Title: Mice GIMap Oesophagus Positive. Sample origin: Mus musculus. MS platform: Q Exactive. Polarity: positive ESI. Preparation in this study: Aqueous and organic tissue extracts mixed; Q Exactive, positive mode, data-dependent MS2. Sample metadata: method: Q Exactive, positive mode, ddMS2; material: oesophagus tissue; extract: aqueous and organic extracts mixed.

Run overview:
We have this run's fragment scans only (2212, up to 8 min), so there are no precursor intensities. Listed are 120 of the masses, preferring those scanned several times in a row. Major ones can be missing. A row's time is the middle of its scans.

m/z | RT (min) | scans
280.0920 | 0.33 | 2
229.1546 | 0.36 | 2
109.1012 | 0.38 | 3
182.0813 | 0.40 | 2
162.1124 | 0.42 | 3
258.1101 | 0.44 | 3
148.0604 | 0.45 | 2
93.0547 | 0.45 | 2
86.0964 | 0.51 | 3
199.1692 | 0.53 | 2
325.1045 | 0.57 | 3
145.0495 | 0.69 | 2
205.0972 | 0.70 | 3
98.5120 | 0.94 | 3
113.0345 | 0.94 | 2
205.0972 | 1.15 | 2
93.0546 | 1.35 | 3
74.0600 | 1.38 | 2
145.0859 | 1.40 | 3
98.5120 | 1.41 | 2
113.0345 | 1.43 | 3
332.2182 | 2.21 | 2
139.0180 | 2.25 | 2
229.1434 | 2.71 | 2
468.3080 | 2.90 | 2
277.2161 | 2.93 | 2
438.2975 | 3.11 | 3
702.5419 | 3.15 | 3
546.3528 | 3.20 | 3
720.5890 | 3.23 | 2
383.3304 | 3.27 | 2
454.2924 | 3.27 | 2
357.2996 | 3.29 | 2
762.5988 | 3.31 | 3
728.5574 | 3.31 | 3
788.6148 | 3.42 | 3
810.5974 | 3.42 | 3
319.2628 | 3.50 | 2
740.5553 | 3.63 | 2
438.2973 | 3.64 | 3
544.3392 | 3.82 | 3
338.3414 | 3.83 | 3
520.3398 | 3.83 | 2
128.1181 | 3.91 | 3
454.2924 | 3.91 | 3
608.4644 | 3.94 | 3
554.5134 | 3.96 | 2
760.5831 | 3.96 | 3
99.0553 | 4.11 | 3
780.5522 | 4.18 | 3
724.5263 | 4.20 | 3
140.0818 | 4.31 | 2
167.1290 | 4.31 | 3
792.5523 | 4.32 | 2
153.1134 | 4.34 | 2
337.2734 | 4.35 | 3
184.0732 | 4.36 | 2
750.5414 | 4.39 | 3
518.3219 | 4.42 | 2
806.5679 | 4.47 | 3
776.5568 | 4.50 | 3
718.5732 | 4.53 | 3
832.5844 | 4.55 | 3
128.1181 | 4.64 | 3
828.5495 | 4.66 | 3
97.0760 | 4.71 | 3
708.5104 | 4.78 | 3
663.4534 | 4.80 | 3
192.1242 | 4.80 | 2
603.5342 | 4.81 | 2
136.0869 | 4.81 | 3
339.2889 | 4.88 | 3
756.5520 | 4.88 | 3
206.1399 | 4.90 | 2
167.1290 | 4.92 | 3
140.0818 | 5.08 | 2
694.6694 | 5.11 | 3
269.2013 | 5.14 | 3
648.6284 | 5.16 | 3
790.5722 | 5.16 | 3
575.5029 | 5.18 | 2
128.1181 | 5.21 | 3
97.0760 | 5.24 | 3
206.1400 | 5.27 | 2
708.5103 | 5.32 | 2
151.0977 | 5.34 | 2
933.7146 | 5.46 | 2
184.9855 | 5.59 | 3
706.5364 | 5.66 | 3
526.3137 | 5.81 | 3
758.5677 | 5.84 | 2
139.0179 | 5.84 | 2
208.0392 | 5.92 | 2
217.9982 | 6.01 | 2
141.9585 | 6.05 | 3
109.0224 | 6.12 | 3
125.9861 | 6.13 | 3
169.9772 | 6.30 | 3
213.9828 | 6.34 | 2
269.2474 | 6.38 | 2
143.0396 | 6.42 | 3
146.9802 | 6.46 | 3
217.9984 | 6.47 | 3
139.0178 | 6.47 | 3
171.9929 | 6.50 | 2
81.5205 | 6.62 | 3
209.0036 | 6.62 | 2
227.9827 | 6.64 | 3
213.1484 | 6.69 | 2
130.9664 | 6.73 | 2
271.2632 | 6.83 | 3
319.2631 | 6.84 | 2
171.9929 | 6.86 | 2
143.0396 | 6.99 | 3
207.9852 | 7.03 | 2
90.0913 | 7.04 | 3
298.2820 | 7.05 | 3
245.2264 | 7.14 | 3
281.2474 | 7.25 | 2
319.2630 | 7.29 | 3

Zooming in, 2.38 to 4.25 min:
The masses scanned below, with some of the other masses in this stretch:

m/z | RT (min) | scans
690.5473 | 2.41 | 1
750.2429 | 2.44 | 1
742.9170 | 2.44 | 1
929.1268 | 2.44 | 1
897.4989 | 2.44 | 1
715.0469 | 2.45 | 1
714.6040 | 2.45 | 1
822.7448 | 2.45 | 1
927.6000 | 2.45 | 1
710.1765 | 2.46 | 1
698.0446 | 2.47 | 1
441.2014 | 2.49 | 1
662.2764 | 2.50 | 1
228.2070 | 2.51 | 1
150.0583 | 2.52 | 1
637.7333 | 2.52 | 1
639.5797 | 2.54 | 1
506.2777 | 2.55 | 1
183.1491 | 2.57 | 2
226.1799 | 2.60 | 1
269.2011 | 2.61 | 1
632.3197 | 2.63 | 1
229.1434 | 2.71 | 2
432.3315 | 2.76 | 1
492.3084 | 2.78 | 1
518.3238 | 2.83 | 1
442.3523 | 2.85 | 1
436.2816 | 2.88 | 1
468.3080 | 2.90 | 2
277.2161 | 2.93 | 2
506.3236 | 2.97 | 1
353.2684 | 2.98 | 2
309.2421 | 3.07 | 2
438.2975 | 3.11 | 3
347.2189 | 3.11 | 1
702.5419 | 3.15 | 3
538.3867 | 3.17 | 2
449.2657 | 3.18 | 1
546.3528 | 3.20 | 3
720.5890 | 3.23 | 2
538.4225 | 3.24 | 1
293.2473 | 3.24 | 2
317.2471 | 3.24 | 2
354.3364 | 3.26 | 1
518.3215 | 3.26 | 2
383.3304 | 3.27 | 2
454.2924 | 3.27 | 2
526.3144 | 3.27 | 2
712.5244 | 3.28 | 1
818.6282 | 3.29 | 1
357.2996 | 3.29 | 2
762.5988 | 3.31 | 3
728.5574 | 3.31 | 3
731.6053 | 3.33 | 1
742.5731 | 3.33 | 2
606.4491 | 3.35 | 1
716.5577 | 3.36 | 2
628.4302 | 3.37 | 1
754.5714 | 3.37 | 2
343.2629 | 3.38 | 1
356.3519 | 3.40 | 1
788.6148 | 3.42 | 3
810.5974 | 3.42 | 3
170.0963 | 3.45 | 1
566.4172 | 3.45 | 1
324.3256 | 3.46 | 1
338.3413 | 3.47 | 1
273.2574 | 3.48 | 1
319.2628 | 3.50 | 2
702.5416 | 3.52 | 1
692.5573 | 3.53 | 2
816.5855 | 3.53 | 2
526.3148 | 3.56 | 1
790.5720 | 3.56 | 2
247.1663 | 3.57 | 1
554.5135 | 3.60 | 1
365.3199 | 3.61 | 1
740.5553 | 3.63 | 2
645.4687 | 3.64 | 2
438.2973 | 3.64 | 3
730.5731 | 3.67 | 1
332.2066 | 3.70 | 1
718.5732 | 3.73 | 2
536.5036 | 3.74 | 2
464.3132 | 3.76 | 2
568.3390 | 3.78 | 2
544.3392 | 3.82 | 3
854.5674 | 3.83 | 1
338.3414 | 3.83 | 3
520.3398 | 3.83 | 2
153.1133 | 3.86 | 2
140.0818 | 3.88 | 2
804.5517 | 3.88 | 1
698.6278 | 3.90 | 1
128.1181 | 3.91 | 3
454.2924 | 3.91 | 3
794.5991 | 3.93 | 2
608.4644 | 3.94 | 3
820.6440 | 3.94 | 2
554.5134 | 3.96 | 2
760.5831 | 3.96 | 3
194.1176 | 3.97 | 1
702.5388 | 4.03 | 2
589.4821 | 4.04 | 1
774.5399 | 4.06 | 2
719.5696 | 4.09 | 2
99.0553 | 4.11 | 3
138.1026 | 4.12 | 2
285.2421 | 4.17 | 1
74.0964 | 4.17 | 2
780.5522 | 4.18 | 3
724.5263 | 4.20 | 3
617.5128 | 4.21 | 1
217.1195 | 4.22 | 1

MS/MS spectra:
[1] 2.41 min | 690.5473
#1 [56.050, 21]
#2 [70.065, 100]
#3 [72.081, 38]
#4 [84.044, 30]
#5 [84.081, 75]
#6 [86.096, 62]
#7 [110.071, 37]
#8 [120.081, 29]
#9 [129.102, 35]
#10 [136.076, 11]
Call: Low-mass fragments fit 136.076 C8H10NO+, 129.102 C6H13N2O+, 120.081 C8H10N+, 110.071 C5H8N3+, 86.096 C5H12N+, 84.081 C5H10N+, 84.044 C4H6NO+, 72.081 C4H10N+, 70.065 C4H8N+, 56.050 C3H6N+.

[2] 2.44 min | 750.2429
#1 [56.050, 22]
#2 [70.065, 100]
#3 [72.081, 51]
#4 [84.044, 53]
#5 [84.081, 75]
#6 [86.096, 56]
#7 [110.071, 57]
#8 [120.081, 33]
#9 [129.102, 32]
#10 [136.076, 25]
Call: Low-mass fragments fit 136.076 C8H10NO+, 129.102 C6H13N2O+, 120.081 C8H10N+, 110.071 C5H8N3+, 86.096 C5H12N+, 84.081 C5H10N+, 84.044 C4H6NO+, 72.081 C4H10N+, 70.065 C4H8N+, 56.050 C3H6N+.

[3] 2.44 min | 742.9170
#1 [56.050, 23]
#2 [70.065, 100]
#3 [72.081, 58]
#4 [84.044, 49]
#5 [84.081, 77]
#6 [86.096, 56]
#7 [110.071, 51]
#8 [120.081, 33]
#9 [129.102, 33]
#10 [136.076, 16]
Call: Low-mass fragments fit 136.076 C8H10NO+, 129.102 C6H13N2O+, 120.081 C8H10N+, 110.071 C5H8N3+, 86.096 C5H12N+, 84.081 C5H10N+, 84.044 C4H6NO+, 72.081 C4H10N+, 70.065 C4H8N+, 56.050 C3H6N+.

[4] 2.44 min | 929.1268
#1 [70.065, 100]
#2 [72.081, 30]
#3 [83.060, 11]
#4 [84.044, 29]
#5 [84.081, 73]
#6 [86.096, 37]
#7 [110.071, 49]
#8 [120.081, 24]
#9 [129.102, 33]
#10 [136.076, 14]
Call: Low-mass fragments fit 136.076 C8H10NO+, 129.102 C6H13N2O+, 120.081 C8H10N+, 110.071 C5H8N3+, 86.096 C5H12N+, 84.081 C5H10N+, 84.044 C4H6NO+, 83.060 C4H7N2+, 72.081 C4H10N+, 70.065 C4H8N+.

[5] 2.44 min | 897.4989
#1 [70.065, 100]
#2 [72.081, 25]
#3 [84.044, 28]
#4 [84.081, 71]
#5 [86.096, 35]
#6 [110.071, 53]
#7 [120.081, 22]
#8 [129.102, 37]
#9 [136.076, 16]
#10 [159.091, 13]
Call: Low-mass fragments fit 159.091 C10H11N2+, 136.076 C8H10NO+, 129.102 C6H13N2O+, 120.081 C8H10N+, 110.071 C5H8N3+, 86.096 C5H12N+, 84.081 C5H10N+, 84.044 C4H6NO+, 72.081 C4H10N+, 70.065 C4H8N+.

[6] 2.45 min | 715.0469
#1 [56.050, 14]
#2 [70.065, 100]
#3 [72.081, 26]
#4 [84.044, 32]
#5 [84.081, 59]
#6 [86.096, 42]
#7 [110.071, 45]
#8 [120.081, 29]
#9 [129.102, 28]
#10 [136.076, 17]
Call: Low-mass fragments fit 136.076 C8H10NO+, 129.102 C6H13N2O+, 120.081 C8H10N+, 110.071 C5H8N3+, 86.096 C5H12N+, 84.081 C5H10N+, 84.044 C4H6NO+, 72.081 C4H10N+, 70.065 C4H8N+, 56.050 C3H6N+.

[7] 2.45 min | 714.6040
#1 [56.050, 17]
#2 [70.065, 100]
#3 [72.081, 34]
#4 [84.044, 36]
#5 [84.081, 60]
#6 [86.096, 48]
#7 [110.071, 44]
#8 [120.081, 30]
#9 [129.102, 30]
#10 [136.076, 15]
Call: Low-mass fragments fit 136.076 C8H10NO+, 129.102 C6H13N2O+, 120.081 C8H10N+, 110.071 C5H8N3+, 86.096 C5H12N+, 84.081 C5H10N+, 84.044 C4H6NO+, 72.081 C4H10N+, 70.065 C4H8N+, 56.050 C3H6N+.

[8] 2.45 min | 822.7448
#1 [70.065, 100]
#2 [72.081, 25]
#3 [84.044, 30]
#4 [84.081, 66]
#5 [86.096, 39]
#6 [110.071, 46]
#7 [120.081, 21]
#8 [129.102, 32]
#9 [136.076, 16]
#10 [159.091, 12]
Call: Low-mass fragments fit 159.091 C10H11N2+, 136.076 C8H10NO+, 129.102 C6H13N2O+, 120.081 C8H10N+, 110.071 C5H8N3+, 86.096 C5H12N+, 84.081 C5H10N+, 84.044 C4H6NO+, 72.081 C4H10N+, 70.065 C4H8N+.

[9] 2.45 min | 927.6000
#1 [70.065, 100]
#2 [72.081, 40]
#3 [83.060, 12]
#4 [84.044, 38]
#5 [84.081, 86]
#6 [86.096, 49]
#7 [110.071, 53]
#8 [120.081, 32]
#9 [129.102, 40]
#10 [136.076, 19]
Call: Low-mass fragments fit 136.076 C8H10NO+, 129.102 C6H13N2O+, 120.081 C8H10N+, 110.071 C5H8N3+, 86.096 C5H12N+, 84.081 C5H10N+, 84.044 C4H6NO+, 83.060 C4H7N2+, 72.081 C4H10N+, 70.065 C4H8N+.

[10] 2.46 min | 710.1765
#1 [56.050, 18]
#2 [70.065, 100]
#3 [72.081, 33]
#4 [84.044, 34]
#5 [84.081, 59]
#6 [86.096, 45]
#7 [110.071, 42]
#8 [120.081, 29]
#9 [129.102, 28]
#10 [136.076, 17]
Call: Low-mass fragments fit 136.076 C8H10NO+, 129.102 C6H13N2O+, 120.081 C8H10N+, 110.071 C5H8N3+, 86.096 C5H12N+, 84.081 C5H10N+, 84.044 C4H6NO+, 72.081 C4H10N+, 70.065 C4H8N+, 56.050 C3H6N+.

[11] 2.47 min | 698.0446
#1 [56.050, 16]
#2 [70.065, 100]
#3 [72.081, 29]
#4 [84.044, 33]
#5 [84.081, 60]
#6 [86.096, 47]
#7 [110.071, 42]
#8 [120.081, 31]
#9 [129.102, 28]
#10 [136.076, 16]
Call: Low-mass fragments fit 136.076 C8H10NO+, 129.102 C6H13N2O+, 120.081 C8H10N+, 110.071 C5H8N3+, 86.096 C5H12N+, 84.081 C5H10N+, 84.044 C4H6NO+, 72.081 C4H10N+, 70.065 C4H8N+, 56.050 C3H6N+.

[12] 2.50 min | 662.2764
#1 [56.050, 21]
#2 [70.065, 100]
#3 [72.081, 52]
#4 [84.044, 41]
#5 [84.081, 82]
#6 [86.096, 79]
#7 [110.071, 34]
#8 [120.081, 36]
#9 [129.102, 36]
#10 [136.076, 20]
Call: Low-mass fragments fit 136.076 C8H10NO+, 129.102 C6H13N2O+, 120.081 C8H10N+, 110.071 C5H8N3+, 86.096 C5H12N+, 84.081 C5H10N+, 84.044 C4H6NO+, 72.081 C4H10N+, 70.065 C4H8N+, 56.050 C3H6N+. Ranked ion formulas (unconfirmed): C28H44N3O15+ 0.19.

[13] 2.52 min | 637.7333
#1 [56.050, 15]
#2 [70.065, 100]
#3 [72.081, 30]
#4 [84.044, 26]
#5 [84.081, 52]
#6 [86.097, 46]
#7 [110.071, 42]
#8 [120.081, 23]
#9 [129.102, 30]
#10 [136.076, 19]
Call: Low-mass fragments fit 136.076 C8H10NO+, 129.102 C6H13N2O+, 120.081 C8H10N+, 110.071 C5H8N3+, 86.097 C5H12N+, 84.081 C5H10N+, 84.044 C4H6NO+, 72.081 C4H10N+, 70.065 C4H8N+, 56.050 C3H6N+.

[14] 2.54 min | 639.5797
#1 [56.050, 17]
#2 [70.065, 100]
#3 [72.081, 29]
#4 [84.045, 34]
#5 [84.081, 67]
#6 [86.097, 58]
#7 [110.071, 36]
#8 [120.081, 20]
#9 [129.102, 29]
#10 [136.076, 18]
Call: Low-mass fragments fit 136.076 C8H10NO+, 129.102 C6H13N2O+, 120.081 C8H10N+, 110.071 C5H8N3+, 86.097 C5H12N+, 84.081 C5H10N+, 84.045 C4H6NO+, 72.081 C4H10N+, 70.065 C4H8N+, 56.050 C3H6N+.

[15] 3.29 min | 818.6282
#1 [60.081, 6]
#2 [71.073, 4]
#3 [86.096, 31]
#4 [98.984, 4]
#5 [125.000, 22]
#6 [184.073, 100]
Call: Low-mass fragments fit 86.096 C5H12N+, 60.081 C3H10N+.

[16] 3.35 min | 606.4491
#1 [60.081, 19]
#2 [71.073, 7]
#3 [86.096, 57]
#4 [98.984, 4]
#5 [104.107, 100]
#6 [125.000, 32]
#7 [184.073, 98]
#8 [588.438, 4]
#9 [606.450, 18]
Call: Fragments are those of a lysophosphatidylcholine. Mass fits LPC 24:1, C32H64NO7P, as [M+H]+.
Annotated peaks: 60.081 C3H10N+; 86.096 C5H12N+; 98.984 H4O4P+; 104.107 C5H14NO+; 125.000 C2H6O4P+; 184.073 C5H15NO4P+; 588.438 C32H63NO6P+; 606.450 C32H65NO7P+ precursor

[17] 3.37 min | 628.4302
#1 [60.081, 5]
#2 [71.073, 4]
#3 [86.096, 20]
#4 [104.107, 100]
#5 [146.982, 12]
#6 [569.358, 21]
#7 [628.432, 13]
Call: Elutes with scan 16, and the two masses fit one molecule, C32H64NO7P, as [M+H]+ there and [M+Na]+ here. [M+Na]+ of LPC 24:1, C32H64NO7P. (p = 0.94).
Annotated peaks: 60.081 C3H10N+; 86.096 C5H12N+; 104.107 C5H14NO+; 146.982 C2H5NaO4P+; 569.358 C29H55NaO7P+; 628.432 C32H64NNaO7P+ precursor

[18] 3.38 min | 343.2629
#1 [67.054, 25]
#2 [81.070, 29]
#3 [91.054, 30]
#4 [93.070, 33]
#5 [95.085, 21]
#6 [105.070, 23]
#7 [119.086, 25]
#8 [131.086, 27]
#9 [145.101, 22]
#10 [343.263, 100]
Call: Ion formula C23H35O2+; adduct and structure open. (p = 1.00). Likely class: Fatty Acyls.
Annotated peaks: 67.054 C5H7+; 81.070 C6H9+; 91.054 C7H7+; 93.070 C7H9+; 95.085 C7H11+; 105.070 C8H9+; 119.086 C9H11+; 131.086 C10H11+; 145.101 C11H13+; 343.263 C23H35O2+ precursor

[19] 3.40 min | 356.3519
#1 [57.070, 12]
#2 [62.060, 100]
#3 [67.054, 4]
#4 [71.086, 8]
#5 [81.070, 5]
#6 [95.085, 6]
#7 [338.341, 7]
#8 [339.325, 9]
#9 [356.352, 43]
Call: Fragments are those of a N-acylethanolamine. Mass fits NAE 20:0, C22H45NO2, as [M+H]+.
Annotated peaks: 57.070 C4H9+; 62.060 C2H8NO+; 67.054 C5H7+; 71.086 C5H11+; 81.070 C6H9+; 95.085 C7H11+; 338.341 C22H44NO+; 339.325 C22H43O2+; 356.352 C22H46NO2+ precursor

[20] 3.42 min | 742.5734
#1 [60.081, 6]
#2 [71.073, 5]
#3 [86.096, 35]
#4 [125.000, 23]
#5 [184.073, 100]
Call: Level 3: PC O-34:3 | C42H80NO7P | [M+H]+.
Annotated peaks: 60.081 C3H10N+; 86.096 C5H12N+; 125.000 C2H6O4P+; 184.073 C5H15NO4P+

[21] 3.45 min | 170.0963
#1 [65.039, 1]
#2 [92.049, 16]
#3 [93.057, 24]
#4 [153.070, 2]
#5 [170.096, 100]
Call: Level 2: Diphenylamine | C12H11N | [M+H]+ | c1ccc(Nc2ccccc2)cc1. Compound class: Benzene and substituted derivatives.
Annotated peaks: 65.039 C5H5+; 92.049 C6H6N+ from *Nc1ccccc1; 93.057 C6H7N+•; 153.070 C12H9+; 170.096 C12H12N+ precursor

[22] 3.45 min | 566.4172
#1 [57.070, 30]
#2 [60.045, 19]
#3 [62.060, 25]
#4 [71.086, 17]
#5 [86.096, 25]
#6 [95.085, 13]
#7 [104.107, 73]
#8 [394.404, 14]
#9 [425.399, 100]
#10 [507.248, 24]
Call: Ion formula C29H61NO7P+; adduct and structure open. (p = 0.99). Likely class: Glycerophospholipids.
Annotated peaks: 57.070 C4H9+; 60.045 C2H6NO+; 62.060 C2H8NO+; 71.086 C5H11+; 86.096 C5H12N+; 95.085 C7H11+; 104.107 C5H14NO+; 394.404 C26H52NO+; 425.399 C27H53O3+

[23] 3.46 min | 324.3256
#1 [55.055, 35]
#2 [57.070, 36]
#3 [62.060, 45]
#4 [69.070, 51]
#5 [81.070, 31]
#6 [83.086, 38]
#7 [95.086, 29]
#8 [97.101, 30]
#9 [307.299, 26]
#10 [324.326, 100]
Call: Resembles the [M+H]+ spectrum of FA 18:1 amide (m/z 282.2791); the precursor differs by +C3H6. Likely C21H41NO, observed as [M+H]+. Reads as C3H6 more (longer chain).
Annotated peaks: 55.055 C4H7+; 57.070 C4H9+; 69.070 C5H9+; 81.070 C6H9+; 83.086 C6H11+; 95.086 C7H11+; 97.101 C7H13+; 307.299 C21H39O+; 324.326 C21H42NO+ precursor

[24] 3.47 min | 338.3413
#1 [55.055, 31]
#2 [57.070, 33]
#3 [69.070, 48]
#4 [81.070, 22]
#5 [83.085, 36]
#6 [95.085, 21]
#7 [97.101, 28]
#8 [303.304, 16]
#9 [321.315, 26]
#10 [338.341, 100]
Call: Ion formula C22H44NO+; adduct and structure open. (p = 1.00). Likely class: Fatty Acyls.
Annotated peaks: 55.055 C4H7+; 57.070 C4H9+; 69.070 C5H9+; 81.070 C6H9+; 83.085 C6H11+; 95.085 C7H11+; 97.101 C7H13+; 303.304 C22H39+; 321.315 C22H41O+; 338.341 C22H44NO+ precursor

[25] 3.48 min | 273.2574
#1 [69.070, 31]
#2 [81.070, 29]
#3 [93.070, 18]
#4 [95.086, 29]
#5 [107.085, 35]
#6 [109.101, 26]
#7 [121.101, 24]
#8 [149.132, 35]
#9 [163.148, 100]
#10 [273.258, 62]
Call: Ion formula C20H33+; adduct and structure open. (p = 1.00).
Annotated peaks: 69.070 C5H9+; 81.070 C6H9+; 93.070 C7H9+; 95.086 C7H11+; 107.085 C8H11+; 109.101 C8H13+; 121.101 C9H13+; 149.132 C11H17+; 163.148 C12H19+; 273.258 C20H33+ precursor

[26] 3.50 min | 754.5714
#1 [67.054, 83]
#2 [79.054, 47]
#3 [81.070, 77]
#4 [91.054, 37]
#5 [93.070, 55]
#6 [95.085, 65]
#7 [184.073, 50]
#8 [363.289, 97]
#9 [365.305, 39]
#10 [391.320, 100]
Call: Ion formula C43H81NO7P+; adduct and structure open. (p = 1.00). Likely class: Glycerophospholipids.
Annotated peaks: 67.054 C5H7+; 79.054 C6H7+; 81.070 C6H9+; 91.054 C7H7+; 93.070 C7H9+; 95.085 C7H11+; 184.073 C5H15NO4P+; 363.289 C23H39O3+; 365.305 C23H41O3+; 391.320 C25H43O3+

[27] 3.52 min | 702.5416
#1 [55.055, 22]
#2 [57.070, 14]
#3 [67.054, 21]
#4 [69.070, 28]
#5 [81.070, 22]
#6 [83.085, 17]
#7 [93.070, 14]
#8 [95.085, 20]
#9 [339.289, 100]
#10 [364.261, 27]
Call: [M+H]+ of PE O-34:2, C39H76NO7P. (p = 0.92).
Annotated peaks: 55.055 C4H7+; 57.070 C4H9+; 67.054 C5H7+; 69.070 C5H9+; 81.070 C6H9+; 83.085 C6H11+; 93.070 C7H9+; 95.085 C7H11+; 339.289 C21H39O3+; 364.261 C18H39NO4P+

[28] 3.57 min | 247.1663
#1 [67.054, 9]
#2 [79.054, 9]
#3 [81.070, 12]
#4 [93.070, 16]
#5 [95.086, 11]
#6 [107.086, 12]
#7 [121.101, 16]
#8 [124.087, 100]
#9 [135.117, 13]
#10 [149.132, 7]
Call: Ion formula C12H19N6+; adduct and structure open. (p = 0.98).
Annotated peaks: 67.054 C5H7+; 79.054 C6H7+; 81.070 C6H9+; 93.070 C7H9+; 95.086 C7H11+; 107.086 C8H11+; 124.087 C6H10N3+

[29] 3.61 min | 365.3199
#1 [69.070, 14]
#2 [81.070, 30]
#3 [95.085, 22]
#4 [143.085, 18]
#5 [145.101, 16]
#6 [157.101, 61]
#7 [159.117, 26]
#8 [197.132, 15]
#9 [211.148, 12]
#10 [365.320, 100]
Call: Likely formula C27H44O2 ([M+H-2H2O]+, ion C27H41+). (p = 0.83). Likely class: Steroids and steroid derivatives.
Annotated peaks: 69.070 C5H9+; 81.070 C6H9+; 95.085 C7H11+; 143.085 C11H11+; 145.101 C11H13+; 157.101 C12H13+; 159.117 C12H15+; 197.132 C15H17+; 211.148 C16H19+; 365.320 C27H41+ precursor

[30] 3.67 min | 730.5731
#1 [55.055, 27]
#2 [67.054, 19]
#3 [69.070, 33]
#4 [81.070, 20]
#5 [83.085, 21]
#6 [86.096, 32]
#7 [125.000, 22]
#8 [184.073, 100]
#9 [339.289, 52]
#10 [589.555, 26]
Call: Ion formula C41H81NO7P+; adduct and structure open. (p = 0.99). Likely class: Glycerophospholipids.
Annotated peaks: 55.055 C4H7+; 67.054 C5H7+; 69.070 C5H9+; 81.070 C6H9+; 83.085 C6H11+; 86.096 C5H12N+; 125.000 C2H6O4P+; 184.073 C5H15NO4P+; 339.289 C21H39O3+; 589.555 C39H73O3+

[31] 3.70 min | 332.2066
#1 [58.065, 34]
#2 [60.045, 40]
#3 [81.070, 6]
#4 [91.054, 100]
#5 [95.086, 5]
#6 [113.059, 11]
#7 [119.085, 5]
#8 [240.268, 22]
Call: The ion is best explained as C16H30NO6+.
Annotated peaks: 58.065 C3H8N+; 60.045 C2H6NO+; 81.070 C6H9+; 91.054 C7H7+; 95.086 C7H11+; 113.059 C6H9O2+; 119.085 C9H11+

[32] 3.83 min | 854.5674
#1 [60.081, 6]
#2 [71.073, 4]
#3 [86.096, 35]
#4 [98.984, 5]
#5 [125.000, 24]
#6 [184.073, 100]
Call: Fragments are those of a phosphatidylcholine. Mass fits PC 42:10, C50H80NO8P, as [M+H]+.
Annotated peaks: 60.081 C3H10N+; 86.096 C5H12N+; 98.984 H4O4P+; 125.000 C2H6O4P+; 184.073 C5H15NO4P+

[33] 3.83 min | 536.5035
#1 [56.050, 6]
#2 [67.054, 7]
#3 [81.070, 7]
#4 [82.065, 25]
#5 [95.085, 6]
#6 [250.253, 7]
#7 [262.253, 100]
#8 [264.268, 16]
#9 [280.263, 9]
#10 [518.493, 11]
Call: Likely formula C34H65NO3 ([M+H]+, ion C34H66NO3+). (p = 0.98). Likely class: Sphingolipids.
Annotated peaks: 56.050 C3H6N+; 67.054 C5H7+; 81.070 C6H9+; 82.065 C5H8N+; 95.085 C7H11+; 250.253 C17H32N+; 262.253 C18H32N+; 264.268 C18H34N+; 280.263 C18H34NO+; 518.493 C34H64NO2+

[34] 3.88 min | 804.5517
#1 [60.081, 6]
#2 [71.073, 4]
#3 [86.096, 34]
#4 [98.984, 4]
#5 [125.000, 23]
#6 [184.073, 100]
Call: phosphatidylcholine; PC 38:7; C46H78NO8P; [M+H]+.
Annotated peaks: 60.081 C3H10N+; 86.096 C5H12N+; 98.984 H4O4P+; 125.000 C2H6O4P+; 184.073 C5H15NO4P+

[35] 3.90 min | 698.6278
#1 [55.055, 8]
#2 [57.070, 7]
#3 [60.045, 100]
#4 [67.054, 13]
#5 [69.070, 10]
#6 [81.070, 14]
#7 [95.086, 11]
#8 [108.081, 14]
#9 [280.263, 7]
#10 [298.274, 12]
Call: The ion is best explained as C42H84NO6+.
Annotated peaks: 55.055 C4H7+; 57.070 C4H9+; 60.045 C2H6NO+; 67.054 C5H7+; 69.070 C5H9+; 81.070 C6H9+; 95.086 C7H11+; 108.081 C7H10N+; 280.263 C18H34NO+; 298.274 C18H36NO2+

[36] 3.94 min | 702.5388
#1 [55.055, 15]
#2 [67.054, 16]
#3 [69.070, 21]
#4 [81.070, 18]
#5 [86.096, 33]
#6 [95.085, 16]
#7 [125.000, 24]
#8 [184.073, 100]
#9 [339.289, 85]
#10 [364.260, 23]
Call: Low-mass fragments fit 95.085 C7H11+, 86.096 C5H12N+, 81.070 C6H9+, 69.070 C5H9+, 67.054 C5H7+, 55.055 C4H7+.

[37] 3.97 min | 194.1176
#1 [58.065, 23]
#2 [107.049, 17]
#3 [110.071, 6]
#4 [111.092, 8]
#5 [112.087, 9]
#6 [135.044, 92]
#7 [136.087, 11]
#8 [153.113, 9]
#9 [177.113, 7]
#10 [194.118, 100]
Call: Likely formula C11H15NO2 ([M+H]+, ion C11H16NO2+). (p = 0.90).
Annotated peaks: 58.065 C3H8N+; 107.049 C7H7O+; 135.044 C8H7O2+; 194.118 C11H16NO2+ precursor

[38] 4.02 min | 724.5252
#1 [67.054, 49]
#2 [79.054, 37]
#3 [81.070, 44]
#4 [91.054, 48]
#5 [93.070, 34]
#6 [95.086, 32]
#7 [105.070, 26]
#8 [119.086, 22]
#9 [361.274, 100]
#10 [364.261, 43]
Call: [M+H]+ of PE O-36:5, C41H74NO7P. (p = 0.98).
Annotated peaks: 67.054 C5H7+; 79.054 C6H7+; 81.070 C6H9+; 91.054 C7H7+; 93.070 C7H9+; 95.086 C7H11+; 105.070 C8H9+; 119.086 C9H11+; 361.274 C23H37O3+; 364.261 C18H39NO4P+

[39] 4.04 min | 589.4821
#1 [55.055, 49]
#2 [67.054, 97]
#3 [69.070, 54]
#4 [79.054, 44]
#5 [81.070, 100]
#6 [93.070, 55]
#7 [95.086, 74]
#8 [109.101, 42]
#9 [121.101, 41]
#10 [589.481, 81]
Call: Best ion formula, uncertain: C37H65O5+.
Annotated peaks: 55.055 C4H7+; 67.054 C5H7+; 69.070 C5H9+; 79.054 C6H7+; 81.070 C6H9+; 93.070 C7H9+; 95.086 C7H11+; 109.101 C8H13+; 121.101 C9H13+; 589.481 C37H65O5+ precursor

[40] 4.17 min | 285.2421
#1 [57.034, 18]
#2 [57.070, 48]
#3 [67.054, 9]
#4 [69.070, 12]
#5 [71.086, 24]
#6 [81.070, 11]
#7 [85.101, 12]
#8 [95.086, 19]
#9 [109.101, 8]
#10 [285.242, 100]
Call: Lipid MG 14:0 (C17H34O4, [M+H-H2O]+), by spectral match. Class: monoacylglycerol.
Annotated peaks: 57.034 C3H5O+; 57.070 C4H9+; 67.054 C5H7+; 69.070 C5H9+; 71.086 C5H11+; 81.070 C6H9+; 85.101 C6H13+; 95.086 C7H11+; 109.101 C8H13+; 285.242 C17H33O3+ precursor

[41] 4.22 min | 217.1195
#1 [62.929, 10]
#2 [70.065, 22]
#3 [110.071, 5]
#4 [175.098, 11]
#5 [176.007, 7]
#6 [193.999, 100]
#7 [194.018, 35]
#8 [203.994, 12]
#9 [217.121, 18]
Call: Best ion formula, uncertain: C10H13N6+. This ion alone may not settle the call.

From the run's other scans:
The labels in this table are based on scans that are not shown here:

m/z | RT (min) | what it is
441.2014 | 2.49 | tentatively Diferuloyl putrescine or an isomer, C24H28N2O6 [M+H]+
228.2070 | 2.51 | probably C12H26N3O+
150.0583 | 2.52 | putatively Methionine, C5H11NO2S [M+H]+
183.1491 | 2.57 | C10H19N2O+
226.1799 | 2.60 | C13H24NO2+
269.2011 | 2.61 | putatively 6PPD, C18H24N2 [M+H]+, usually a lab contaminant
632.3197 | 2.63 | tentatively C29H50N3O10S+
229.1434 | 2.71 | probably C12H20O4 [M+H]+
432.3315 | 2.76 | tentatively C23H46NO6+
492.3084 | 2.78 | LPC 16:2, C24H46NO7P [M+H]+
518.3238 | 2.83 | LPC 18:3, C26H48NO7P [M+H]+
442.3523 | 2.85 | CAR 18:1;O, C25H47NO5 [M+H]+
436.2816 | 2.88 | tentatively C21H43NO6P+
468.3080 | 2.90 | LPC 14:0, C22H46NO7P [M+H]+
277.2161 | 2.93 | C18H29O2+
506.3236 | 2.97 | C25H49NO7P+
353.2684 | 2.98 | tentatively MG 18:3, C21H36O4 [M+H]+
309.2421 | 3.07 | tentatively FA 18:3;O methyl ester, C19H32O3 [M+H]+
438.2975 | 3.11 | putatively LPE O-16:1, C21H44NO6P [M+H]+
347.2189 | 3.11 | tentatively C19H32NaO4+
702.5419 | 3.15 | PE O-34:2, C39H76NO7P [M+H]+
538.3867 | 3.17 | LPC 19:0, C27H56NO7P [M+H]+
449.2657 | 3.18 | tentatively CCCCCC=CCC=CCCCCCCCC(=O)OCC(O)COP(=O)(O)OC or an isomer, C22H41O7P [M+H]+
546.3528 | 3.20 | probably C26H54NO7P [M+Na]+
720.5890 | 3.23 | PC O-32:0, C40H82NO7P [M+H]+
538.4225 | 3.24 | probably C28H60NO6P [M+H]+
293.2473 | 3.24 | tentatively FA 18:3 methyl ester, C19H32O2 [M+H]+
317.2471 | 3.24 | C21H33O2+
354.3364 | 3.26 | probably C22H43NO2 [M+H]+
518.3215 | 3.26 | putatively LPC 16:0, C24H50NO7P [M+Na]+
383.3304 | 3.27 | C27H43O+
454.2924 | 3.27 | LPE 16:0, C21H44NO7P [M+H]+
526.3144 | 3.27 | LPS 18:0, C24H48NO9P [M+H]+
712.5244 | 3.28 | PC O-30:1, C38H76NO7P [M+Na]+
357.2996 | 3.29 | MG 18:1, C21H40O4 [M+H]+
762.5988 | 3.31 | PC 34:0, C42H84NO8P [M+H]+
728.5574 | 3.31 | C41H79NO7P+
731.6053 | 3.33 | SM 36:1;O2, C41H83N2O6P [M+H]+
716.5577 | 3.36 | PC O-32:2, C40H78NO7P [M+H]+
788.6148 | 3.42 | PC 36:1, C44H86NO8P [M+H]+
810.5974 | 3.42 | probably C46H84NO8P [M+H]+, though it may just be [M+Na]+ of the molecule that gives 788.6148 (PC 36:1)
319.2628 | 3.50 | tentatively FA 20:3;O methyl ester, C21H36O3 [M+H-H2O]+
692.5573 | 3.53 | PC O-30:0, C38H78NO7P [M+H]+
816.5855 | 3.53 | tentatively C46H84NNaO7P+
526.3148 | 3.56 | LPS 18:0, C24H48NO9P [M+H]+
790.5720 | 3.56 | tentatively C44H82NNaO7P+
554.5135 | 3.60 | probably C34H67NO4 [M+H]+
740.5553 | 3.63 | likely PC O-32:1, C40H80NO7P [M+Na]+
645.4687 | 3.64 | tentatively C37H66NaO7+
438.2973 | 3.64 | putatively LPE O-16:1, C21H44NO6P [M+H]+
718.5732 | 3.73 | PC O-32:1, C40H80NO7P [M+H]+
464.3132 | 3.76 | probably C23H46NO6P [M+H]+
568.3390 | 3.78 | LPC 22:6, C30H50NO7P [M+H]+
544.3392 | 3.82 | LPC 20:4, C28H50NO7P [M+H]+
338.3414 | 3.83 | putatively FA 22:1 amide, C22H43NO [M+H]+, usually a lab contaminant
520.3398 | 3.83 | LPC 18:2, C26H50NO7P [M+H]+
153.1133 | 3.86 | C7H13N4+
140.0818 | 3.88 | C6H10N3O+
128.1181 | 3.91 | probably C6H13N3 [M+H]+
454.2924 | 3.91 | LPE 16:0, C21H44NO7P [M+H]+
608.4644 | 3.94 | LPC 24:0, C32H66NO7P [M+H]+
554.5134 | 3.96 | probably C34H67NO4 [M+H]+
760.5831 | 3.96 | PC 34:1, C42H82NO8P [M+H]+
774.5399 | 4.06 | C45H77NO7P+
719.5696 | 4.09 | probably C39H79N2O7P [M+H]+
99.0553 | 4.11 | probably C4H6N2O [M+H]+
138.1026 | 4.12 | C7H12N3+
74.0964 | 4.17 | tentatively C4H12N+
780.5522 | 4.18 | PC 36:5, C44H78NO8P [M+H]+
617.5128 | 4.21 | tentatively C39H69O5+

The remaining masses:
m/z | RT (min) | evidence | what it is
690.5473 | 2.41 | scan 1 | not assigned
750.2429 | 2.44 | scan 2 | not assigned
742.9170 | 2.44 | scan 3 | not assigned
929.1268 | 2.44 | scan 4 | not assigned
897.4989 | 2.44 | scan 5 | not assigned
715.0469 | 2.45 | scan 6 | not assigned
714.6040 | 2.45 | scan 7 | not assigned
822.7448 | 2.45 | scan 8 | not assigned
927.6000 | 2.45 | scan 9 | not assigned
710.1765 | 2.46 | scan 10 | not assigned
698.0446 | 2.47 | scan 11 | not assigned
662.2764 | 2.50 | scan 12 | not assigned
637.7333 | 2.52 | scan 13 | not assigned
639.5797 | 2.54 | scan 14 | not assigned
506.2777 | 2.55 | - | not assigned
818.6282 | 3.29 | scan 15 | not assigned
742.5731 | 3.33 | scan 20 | PC O-34:3, C42H80NO7P [M+H]+
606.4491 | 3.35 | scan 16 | LPC 24:1, C32H64NO7P [M+H]+
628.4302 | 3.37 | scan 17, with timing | probably [M+Na]+ of the molecule that gives 606.4491 (LPC 24:1)
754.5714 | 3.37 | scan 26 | C43H81NO7P+
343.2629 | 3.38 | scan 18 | C23H35O2+
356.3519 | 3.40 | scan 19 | NAE 20:0, C22H45NO2 [M+H]+
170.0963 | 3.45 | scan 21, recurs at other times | putatively Diphenylamine, C12H11N [M+H]+ (perhaps background, or a peak's tail)
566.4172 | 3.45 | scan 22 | C29H61NO7P+
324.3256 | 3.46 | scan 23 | probably C21H41NO [M+H]+
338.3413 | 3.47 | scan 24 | C22H44NO+
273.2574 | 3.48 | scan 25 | C20H33+
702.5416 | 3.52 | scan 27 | PE O-34:2, C39H76NO7P [M+H]+
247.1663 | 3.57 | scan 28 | C12H19N6+
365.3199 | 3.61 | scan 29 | probably C27H44O2 [M+H-2H2O]+
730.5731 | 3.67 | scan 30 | C41H81NO7P+
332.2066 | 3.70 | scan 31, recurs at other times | C16H30NO6+ (perhaps background, or a peak's tail)
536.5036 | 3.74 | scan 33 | probably C34H65NO3 [M+H]+
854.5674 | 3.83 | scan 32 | PC 42:10, C50H80NO8P [M+H]+
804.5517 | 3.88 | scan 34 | PC 38:7, C46H78NO8P [M+H]+
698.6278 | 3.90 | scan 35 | C42H84NO6+
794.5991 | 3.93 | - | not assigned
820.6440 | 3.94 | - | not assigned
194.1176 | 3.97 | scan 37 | probably C11H15NO2 [M+H]+
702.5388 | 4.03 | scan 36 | not assigned
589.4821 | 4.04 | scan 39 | tentatively C37H65O5+
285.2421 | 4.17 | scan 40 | putatively MG 14:0, C17H34O4 [M+H-H2O]+
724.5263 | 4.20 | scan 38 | PE O-36:5, C41H74NO7P [M+H]+
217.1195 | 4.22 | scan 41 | tentatively C10H13N6+

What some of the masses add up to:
- At 3.35 min, 2 masses probably come from one molecule, LPC 24:1 (C32H64NO7P): 606.4491 [M+H]+ and 628.4302 [M+Na]+.